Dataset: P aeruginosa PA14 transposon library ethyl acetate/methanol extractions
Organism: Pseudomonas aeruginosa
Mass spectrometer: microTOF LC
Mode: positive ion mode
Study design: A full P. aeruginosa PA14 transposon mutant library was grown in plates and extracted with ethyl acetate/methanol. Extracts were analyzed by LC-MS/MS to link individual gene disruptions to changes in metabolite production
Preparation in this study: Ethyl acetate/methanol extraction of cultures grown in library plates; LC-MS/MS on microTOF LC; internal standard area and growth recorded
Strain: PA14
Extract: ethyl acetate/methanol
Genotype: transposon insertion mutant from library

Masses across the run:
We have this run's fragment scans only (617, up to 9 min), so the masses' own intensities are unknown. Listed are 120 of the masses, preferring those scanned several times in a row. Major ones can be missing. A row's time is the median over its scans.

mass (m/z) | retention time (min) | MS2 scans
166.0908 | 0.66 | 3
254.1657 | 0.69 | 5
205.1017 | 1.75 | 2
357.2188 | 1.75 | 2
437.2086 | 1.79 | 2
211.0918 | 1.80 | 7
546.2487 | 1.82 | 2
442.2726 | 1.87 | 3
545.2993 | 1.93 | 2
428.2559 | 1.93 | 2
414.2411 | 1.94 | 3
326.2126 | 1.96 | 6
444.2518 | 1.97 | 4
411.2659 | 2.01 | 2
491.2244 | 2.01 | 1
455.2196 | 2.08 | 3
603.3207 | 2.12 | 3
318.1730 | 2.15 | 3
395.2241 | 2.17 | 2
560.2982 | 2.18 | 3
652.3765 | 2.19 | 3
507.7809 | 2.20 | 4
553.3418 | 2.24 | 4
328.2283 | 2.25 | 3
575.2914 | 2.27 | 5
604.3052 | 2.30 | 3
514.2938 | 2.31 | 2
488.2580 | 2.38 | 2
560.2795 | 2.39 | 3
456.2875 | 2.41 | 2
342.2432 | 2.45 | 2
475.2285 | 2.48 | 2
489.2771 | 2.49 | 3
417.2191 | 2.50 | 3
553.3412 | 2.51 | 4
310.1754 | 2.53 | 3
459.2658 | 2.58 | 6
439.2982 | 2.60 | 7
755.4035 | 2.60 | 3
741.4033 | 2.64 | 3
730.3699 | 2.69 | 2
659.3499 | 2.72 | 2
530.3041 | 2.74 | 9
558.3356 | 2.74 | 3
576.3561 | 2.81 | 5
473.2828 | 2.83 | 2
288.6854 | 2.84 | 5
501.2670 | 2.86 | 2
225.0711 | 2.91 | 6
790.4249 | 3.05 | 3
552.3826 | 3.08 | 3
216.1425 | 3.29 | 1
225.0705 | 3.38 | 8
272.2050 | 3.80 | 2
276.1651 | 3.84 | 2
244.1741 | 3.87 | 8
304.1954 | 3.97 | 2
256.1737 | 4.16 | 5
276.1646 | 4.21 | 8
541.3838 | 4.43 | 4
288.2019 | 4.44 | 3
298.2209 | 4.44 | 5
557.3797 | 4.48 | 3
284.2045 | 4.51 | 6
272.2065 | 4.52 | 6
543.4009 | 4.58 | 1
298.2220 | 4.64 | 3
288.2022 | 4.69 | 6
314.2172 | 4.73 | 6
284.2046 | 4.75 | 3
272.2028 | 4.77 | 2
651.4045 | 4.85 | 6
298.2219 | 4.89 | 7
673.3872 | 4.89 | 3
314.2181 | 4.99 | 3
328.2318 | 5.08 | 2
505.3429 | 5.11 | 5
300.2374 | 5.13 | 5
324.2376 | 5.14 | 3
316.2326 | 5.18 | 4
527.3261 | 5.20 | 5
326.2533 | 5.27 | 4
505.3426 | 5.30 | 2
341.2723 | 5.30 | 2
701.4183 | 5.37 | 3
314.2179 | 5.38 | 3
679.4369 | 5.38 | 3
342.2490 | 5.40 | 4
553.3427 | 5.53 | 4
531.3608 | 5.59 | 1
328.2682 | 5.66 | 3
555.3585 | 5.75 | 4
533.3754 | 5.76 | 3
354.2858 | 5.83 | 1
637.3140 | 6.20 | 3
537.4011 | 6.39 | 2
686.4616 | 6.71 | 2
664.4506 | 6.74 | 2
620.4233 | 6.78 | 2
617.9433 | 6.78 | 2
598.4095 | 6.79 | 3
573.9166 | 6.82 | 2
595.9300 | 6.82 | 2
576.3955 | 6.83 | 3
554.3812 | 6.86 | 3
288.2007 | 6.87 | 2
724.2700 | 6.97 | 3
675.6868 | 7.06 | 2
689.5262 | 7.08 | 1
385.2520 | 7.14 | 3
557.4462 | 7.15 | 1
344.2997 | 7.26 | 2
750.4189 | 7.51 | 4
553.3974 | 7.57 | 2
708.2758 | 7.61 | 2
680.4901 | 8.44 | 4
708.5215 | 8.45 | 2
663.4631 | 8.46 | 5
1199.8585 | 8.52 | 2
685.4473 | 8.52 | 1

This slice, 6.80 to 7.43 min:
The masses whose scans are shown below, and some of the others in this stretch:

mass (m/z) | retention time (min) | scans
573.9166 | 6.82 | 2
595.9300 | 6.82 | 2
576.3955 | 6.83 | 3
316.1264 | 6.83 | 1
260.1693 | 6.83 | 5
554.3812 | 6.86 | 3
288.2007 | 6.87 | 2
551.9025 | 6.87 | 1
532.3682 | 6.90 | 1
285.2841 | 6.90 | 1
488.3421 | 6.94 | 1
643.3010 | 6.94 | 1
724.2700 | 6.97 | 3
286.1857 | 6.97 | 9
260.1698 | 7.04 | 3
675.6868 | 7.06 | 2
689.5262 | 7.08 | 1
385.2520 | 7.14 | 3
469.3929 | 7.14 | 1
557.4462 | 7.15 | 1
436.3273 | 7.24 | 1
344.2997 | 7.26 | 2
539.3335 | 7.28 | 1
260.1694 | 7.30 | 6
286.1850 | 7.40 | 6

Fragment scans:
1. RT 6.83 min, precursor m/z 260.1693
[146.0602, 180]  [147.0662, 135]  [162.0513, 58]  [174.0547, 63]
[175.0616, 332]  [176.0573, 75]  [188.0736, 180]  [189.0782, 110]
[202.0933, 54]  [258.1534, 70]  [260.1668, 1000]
Assigned product ions: 174.0547 C10H8NO2+, 146.0602 C9H8NO+. C16H22NO2+; most likely C16H21NO2 as [M+H]+. No structure assigned. Estimated probability 0.76.
Chance of each structure for C16H21NO2 [M+H]+:
- 2-heptyl-3-hydroxy-4(1H)-Quinolone, CCCCCCCc1nc2ccccc2c(O)c1O 38%
- something else 62%

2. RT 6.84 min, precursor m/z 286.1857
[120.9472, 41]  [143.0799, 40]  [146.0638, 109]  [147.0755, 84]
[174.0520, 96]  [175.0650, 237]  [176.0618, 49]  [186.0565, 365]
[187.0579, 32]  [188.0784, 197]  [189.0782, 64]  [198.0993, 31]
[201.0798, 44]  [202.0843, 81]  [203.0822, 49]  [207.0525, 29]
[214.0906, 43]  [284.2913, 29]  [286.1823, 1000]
Likely calcium adduct ion: CaC17H28N+. A better scan would help confirm this. Estimated probability 0.63.

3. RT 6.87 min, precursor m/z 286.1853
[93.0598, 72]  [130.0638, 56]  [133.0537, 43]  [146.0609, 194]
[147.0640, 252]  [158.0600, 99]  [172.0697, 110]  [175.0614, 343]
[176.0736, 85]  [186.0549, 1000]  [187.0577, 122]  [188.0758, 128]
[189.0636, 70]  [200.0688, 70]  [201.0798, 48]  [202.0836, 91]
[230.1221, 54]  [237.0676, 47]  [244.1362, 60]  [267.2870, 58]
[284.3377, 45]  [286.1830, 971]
C18H24NO2+; most likely C18H23NO2 as [M+H]+. No structure assigned. Estimated probability 0.74.
Chance of each structure for C18H23NO2 [M+H]+:
- 1-hydroxy-2-(non-1-en-1-yl)quinolin-4-one, CCCCCCCC=Cc1cc(=O)c2ccccc2n1O 18%
- something else 82%

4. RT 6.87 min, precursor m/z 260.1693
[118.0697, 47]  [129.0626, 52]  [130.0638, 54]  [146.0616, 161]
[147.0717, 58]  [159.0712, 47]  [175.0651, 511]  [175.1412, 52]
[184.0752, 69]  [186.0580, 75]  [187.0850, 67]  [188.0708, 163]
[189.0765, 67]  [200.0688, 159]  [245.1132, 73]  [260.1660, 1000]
Likely calcium adduct ion: CaC15H26N+. A better scan would help confirm this. Estimated probability 0.64.

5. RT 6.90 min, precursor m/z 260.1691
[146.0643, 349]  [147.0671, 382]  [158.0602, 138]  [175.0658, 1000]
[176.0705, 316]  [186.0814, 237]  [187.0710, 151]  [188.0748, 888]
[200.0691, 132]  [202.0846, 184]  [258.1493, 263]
Likely calcium adduct ion: CaC15H26N+. A better scan would help confirm this. Estimated probability 0.67.

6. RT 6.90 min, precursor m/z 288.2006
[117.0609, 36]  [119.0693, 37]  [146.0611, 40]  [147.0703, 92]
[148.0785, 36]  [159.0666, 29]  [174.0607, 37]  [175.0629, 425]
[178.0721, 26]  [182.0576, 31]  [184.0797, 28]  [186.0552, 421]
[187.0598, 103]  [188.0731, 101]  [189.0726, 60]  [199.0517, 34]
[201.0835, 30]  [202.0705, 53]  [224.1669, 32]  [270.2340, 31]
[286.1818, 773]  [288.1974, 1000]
Likely calcium adduct ion: CaC17H30N+. Estimated probability 0.56.

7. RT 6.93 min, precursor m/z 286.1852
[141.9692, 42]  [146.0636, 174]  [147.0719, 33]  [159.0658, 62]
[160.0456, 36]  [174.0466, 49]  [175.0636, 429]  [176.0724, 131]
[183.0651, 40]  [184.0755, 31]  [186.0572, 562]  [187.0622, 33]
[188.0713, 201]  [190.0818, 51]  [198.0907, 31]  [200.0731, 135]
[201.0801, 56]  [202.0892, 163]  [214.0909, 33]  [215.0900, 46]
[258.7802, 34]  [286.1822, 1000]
Likely calcium adduct ion: CaC15H29NNa+. Estimated probability 0.79.

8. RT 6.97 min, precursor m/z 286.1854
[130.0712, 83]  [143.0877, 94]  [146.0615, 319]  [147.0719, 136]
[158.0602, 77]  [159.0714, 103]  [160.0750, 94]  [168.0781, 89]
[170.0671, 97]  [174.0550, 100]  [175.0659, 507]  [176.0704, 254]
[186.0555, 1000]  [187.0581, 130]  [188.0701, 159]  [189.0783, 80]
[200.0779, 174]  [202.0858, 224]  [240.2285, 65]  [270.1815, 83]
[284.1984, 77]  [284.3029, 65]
Assigned product ions: 202.0858 C12H12NO2+, 188.0701 C11H10NO2+, 186.0555 C11H8NO2+, 174.0550 C10H8NO2+, 160.0750 C10H10NO+, 146.0615 C9H8NO+. C18H24NO2+; most likely C18H23NO2 as [M+H]+. No structure assigned. Estimated probability 0.74.
Chance of each structure for C18H23NO2 [M+H]+:
- 1-hydroxy-2-(non-1-en-1-yl)quinolin-4-one, CCCCCCCC=Cc1cc(=O)c2ccccc2n1O 18%
- something else 82%

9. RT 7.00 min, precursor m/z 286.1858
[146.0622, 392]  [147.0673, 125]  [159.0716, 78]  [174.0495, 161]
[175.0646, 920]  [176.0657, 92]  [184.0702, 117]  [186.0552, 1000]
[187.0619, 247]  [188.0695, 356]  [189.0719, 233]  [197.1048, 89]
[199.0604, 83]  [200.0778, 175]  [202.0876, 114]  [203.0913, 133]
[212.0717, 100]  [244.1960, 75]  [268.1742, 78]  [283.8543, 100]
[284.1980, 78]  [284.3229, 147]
Likely calcium adduct ion: CaC15H29NNa+. Estimated probability 0.79.

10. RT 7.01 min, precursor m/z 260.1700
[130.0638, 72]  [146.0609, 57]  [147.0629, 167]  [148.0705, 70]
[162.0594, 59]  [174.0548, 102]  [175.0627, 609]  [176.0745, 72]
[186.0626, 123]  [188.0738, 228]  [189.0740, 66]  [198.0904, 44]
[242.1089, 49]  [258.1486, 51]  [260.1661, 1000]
Likely calcium adduct ion: CaC15H26N+. A better scan would help confirm this. Estimated probability 0.70.

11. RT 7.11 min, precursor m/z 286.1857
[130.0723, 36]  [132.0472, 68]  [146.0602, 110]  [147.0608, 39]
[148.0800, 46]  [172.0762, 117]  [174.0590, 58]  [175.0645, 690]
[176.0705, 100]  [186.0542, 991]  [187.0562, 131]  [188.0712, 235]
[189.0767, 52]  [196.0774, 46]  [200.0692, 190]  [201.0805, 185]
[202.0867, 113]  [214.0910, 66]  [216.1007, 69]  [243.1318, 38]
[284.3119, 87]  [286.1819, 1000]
Likely calcium adduct ion: CaC15H29NNa+. Estimated probability 0.79.

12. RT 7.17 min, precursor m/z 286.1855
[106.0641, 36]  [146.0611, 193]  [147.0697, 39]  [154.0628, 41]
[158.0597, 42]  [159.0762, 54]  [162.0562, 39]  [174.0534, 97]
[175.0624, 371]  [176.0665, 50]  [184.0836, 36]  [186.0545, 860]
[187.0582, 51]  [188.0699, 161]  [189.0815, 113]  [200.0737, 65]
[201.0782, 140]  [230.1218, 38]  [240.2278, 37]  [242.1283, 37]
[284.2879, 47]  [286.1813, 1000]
Likely calcium adduct ion: CaC15H29NNa+. Estimated probability 0.79.

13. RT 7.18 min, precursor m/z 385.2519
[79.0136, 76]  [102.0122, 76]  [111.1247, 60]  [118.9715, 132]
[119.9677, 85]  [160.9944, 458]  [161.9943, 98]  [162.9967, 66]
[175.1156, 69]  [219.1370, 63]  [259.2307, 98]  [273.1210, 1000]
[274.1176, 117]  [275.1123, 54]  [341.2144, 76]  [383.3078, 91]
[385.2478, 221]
Assigned product ions: 273.1210 C11H21N4S2+, 118.9715 C2H3N2S2+. Best ion formula, uncertain: C19H37N4S2+. Estimated probability 0.73.
Chance of each structure for C19H36N4S2 [M+H]+:
- 6-(dioctylamino)-1H-1,3,5-triazine-2,4-dithione, CCCCCCCCN(CCCCCCCC)c1nc(=S)[nH]c(=S)[nH]1 10%
- 6-[bis(2-ethylhexyl)amino]-1H-1,3,5-triazine-2,4-dithione, CCCCC(CC)CN(CC(CC)CCCC)c1nc(=S)[nH]c(=S)[nH]1 6%
- something else 84%

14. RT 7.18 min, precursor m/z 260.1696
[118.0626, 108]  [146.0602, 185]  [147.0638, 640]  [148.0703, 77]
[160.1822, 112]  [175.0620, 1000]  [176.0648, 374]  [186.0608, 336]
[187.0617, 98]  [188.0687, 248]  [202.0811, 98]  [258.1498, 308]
Likely calcium adduct ion: CaC15H26N+. A better scan would help confirm this. Estimated probability 0.75.

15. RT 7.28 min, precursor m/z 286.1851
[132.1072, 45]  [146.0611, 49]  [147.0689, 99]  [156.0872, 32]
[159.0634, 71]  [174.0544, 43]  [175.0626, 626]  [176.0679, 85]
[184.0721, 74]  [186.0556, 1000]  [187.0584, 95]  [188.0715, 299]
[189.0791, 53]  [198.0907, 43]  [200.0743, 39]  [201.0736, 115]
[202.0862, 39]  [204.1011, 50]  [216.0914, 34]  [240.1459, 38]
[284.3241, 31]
Likely calcium adduct ion: CaC15H29NNa+. Estimated probability 0.79.

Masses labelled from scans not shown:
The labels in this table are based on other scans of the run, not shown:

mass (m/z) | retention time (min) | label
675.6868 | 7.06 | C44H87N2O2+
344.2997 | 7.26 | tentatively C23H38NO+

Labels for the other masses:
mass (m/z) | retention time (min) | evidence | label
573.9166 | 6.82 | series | probably a PEG-type polymer or detergent, one of a series 44.026 Da apart in neutral mass
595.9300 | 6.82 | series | probably a PEG-type polymer or detergent, one of a series 44.026 Da apart in neutral mass
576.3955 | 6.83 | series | probably a PEG-type polymer or detergent, one of a series 44.026 Da apart in neutral mass
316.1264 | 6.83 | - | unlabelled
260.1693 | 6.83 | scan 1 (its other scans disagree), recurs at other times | probably C16H21NO2 [M+H]+ (perhaps background, or a peak's tail)
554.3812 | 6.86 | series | probably a PEG-type polymer or detergent, one of a series 44.026 Da apart in neutral mass
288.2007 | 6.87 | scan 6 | probably a calcium adduct ion
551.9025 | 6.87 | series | probably a PEG-type polymer or detergent, one of a series 44.026 Da apart in neutral mass
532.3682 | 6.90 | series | probably a PEG-type polymer or detergent, one of a series 44.026 Da apart in neutral mass
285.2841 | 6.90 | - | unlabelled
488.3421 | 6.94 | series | probably a PEG-type polymer or detergent, one of a series 44.026 Da apart in neutral mass
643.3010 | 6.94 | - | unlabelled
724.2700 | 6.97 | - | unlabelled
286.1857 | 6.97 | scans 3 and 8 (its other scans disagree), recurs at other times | probably C18H23NO2 [M+H]+ (perhaps background, or a peak's tail)
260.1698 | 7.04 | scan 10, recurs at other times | probably a calcium adduct ion (perhaps background, or a peak's tail)
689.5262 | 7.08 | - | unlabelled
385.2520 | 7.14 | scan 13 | tentatively C19H37N4S2+
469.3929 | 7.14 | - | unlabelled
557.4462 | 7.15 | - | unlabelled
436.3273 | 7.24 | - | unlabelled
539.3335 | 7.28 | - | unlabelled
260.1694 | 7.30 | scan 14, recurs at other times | probably a calcium adduct ion (perhaps background, or a peak's tail)
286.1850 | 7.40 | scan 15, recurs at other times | probably a calcium adduct ion (perhaps background, or a peak's tail)